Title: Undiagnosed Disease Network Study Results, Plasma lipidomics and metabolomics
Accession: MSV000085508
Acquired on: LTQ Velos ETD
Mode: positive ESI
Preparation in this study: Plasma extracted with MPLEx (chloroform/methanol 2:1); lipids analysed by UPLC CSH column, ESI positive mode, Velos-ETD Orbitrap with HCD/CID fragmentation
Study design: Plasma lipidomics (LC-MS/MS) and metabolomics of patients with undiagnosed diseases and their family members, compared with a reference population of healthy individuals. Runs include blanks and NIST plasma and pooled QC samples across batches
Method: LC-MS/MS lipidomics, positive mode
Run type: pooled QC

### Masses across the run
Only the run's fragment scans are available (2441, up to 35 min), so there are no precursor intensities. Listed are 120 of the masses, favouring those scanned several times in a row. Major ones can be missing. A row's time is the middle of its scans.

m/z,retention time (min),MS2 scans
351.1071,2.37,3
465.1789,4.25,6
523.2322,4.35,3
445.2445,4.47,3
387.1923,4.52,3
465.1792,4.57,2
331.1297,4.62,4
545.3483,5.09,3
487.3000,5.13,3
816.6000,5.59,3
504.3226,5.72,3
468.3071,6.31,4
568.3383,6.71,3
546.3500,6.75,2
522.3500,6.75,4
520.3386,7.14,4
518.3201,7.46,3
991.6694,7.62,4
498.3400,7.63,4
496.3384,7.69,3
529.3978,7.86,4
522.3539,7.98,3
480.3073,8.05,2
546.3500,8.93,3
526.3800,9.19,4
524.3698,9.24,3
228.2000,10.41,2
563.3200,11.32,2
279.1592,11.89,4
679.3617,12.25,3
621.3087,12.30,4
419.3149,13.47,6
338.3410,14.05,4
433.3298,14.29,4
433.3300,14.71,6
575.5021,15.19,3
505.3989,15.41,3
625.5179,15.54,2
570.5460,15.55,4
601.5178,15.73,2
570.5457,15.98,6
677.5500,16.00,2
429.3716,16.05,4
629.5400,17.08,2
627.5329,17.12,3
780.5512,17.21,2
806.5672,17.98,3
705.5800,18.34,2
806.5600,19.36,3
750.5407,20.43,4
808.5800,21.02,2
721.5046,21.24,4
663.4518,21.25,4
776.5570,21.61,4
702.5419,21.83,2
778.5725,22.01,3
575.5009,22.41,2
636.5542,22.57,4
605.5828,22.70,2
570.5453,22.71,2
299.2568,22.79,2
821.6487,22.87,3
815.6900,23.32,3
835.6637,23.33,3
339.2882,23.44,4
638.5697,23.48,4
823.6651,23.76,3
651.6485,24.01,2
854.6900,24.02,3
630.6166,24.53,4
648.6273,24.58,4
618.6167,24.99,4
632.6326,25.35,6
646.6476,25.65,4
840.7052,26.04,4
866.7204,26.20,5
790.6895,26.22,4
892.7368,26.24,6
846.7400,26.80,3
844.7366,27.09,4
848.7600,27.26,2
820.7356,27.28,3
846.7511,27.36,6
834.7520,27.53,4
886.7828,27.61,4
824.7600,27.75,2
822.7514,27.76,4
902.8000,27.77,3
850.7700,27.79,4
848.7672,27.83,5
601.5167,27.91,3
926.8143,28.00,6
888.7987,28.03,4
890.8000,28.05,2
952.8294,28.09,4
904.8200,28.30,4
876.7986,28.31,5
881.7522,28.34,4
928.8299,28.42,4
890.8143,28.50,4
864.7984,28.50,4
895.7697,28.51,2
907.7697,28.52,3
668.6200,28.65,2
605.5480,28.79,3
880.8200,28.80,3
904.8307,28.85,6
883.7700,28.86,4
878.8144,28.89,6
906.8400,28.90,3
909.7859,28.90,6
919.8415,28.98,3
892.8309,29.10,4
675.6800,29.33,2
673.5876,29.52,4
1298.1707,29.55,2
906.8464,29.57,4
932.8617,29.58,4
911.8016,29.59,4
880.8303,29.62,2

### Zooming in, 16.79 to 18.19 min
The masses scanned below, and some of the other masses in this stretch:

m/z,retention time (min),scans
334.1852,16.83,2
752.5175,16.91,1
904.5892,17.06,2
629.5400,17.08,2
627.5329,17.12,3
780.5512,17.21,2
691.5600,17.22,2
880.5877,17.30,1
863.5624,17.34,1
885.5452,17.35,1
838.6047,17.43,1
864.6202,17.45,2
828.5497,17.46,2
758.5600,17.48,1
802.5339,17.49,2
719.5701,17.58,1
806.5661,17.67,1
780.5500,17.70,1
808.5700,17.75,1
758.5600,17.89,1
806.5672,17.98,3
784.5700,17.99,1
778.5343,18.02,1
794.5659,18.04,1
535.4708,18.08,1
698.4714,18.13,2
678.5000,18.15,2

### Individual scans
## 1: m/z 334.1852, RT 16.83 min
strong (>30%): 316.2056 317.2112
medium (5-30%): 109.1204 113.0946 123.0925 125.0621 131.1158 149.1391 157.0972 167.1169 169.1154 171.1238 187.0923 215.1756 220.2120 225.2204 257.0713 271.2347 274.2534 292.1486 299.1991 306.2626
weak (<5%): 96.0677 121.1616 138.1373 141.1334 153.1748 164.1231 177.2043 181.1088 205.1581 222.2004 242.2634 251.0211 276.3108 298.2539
Low-mass fragments fit 171.1238 C7H15N4O+, 157.0972 C7H13N2O2+, 149.1391 C5H17N4O+. No confident formula. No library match.

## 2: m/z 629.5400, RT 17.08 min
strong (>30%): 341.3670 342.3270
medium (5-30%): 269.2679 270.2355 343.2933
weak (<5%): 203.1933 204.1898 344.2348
Ion formula probably C41H71O4+. The selected precursor is its M+2 isotope peak.

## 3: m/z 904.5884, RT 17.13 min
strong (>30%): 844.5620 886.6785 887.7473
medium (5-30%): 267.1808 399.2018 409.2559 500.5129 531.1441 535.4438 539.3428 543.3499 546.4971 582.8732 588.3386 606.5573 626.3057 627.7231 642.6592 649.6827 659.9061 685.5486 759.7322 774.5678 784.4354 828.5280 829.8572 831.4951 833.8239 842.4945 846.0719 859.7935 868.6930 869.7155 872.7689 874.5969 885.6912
Ion formula probably C47H87NO13P+. This scan alone may not settle the call.

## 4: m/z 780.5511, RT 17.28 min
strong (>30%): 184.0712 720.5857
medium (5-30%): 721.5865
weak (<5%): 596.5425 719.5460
Ion formula probably C44H79NO8P+. This scan alone may not settle the call.

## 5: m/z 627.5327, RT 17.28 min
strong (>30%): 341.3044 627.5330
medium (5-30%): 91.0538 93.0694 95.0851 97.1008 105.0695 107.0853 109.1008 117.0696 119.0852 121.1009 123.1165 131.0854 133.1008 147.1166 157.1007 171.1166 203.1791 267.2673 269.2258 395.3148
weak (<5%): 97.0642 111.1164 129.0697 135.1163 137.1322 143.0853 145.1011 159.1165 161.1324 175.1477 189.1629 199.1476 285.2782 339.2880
Ion formula probably C41H71O4+.
Peak formulas, by exact mass:
  91.0538 C7H7+
  93.0694 C7H9+
  95.0851 C7H11+
  97.1008 C7H13+
  105.0695 C8H9+
  107.0853 C8H11+
  109.1008 C8H13+
  111.1164 C8H15+
  117.0696 C9H9+
  119.0852 C9H11+
  121.1009 C9H13+
  123.1165 C9H15+
  131.0854 C10H11+
  133.1008 C10H13+
  145.1011 C11H13+
  147.1166 C11H15+
  157.1007 C12H13+
  161.1324 C12H17+
  171.1166 C13H15+
  203.1791 C15H23+
  267.2673 C18H35O+
  269.2258 C20H29+
  341.3044 C21H41O3+
  395.3148 C24H43O4+
  627.5330 precursor

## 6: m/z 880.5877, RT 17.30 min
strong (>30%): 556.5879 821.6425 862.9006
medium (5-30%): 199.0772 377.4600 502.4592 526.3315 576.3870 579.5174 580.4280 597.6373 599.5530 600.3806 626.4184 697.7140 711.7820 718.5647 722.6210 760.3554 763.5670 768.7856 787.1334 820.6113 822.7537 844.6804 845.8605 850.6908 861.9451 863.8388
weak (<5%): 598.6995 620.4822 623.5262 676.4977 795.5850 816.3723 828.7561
Ion formula probably C45H87NO13P+. This scan alone may not settle the call.

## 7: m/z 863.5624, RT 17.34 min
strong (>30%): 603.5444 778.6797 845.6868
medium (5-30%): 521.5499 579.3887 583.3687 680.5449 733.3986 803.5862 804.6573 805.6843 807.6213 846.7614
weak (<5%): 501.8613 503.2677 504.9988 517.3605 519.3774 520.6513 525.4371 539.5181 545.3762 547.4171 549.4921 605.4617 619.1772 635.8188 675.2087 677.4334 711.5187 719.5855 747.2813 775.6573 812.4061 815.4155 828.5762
Ion formula probably C45H84O13P+. This scan alone may not settle the call.

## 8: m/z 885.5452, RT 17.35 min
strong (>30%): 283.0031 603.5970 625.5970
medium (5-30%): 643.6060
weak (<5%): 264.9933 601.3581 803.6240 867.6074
Ion formula probably C45H83NaO13P+. This scan alone may not settle the call.

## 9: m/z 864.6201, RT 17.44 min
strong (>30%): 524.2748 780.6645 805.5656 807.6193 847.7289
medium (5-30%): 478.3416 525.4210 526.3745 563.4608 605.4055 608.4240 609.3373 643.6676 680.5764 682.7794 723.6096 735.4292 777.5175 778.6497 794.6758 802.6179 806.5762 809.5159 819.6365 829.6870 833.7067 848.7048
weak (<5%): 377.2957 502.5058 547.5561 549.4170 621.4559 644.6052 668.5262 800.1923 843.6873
Ion formula probably C46H90NO11S+. This scan alone may not settle the call.

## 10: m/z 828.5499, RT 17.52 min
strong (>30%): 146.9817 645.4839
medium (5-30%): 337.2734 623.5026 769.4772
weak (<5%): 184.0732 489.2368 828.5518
Likely formula C46H80NO8P ([M+Na]+, ion C46H80NNaO8P+). Class: Glycerophospholipids.
Peak formulas, by exact mass:
  146.9817 C2H5NaO4P+
  337.2734 C21H37O3+
  489.2368 C25H39NaO6P+
  769.4772 C43H71NaO8P+ (C3H9N lost)
  828.5518 precursor

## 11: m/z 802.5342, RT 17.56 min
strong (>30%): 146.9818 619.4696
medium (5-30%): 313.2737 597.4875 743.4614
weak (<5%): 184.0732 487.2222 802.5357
Likely formula C44H78NO8P ([M+Na]+, ion C44H78NNaO8P+). Class: Glycerophospholipids.
Peak formulas, by exact mass:
  146.9818 C2H5NaO4P+
  313.2737 C19H37O3+
  487.2222 C25H37NaO6P+
  597.4875 C39H65O4+
  743.4614 C41H69NaO8P+ (C3H9N lost)
  802.5357 precursor

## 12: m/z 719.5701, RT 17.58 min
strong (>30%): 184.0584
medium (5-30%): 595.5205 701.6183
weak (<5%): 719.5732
Ion formula probably C39H80N2O7P+. This scan alone may not settle the call.

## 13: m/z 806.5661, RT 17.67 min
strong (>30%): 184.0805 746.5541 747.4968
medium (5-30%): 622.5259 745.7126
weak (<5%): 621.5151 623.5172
Ion formula probably C46H81NO8P+. This scan alone may not settle the call.

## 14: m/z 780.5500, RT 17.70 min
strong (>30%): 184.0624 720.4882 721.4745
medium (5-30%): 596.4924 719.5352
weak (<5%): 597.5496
Ion formula probably C42H80NNaO8P+.
Peak formulas, by exact mass:
  719.5352 C41H77NaO6P+ (CH3NO2 lost)
  721.4745 C39H71NaO8P+ (C3H9N lost)

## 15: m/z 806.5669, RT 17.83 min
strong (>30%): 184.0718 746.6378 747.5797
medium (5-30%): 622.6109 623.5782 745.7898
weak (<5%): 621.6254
Lipid: PC 38:6 (C46H80NO8P, [M+H]+).

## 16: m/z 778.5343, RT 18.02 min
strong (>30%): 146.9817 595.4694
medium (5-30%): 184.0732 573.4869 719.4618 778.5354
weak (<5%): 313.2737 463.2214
Ion formula probably C42H78NNaO8P+. Class: Glycerophospholipids.
Peak formulas, by exact mass:
  146.9817 C2H5NaO4P+
  463.2214 C23H37NaO6P+
  573.4869 C37H65O4+
  719.4618 C39H69NaO8P+ (C3H9N lost)
  778.5354 precursor

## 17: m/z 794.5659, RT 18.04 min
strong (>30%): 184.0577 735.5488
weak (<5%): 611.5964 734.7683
Ion formula probably C45H81NO8P+. This scan alone may not settle the call.

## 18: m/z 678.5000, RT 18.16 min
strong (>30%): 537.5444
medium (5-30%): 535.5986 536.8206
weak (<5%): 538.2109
Likely inorganic or metal-containing ion. This scan alone may not settle the call.

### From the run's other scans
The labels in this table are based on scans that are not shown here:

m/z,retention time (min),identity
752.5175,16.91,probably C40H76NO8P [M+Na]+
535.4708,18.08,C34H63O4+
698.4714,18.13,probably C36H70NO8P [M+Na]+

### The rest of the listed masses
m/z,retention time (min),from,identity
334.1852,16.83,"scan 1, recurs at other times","unassigned (perhaps background, or a peak's tail)"
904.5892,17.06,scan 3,tentatively C47H87NO13P+
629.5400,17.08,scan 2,perhaps an isotope peak of C41H71O4+
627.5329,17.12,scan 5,tentatively C41H71O4+
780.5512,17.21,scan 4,tentatively C44H79NO8P+
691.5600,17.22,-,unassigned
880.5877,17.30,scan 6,tentatively C45H87NO13P+
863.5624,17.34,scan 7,tentatively C45H84O13P+
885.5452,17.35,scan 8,tentatively C45H83NaO13P+
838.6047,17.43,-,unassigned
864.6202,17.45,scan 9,tentatively C46H90NO11S+
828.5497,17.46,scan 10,probably C46H80NO8P [M+Na]+
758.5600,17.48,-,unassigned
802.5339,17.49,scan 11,probably C44H78NO8P [M+Na]+
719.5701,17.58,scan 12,tentatively C39H80N2O7P+
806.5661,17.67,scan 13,tentatively C46H81NO8P+
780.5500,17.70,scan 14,tentatively C42H80NNaO8P+
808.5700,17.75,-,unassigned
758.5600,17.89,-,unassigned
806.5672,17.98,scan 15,"PC 38:6, C46H80NO8P [M+H]+"
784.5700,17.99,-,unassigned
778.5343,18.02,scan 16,tentatively C42H78NNaO8P+
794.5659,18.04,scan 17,tentatively C45H81NO8P+
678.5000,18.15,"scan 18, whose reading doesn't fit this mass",unassigned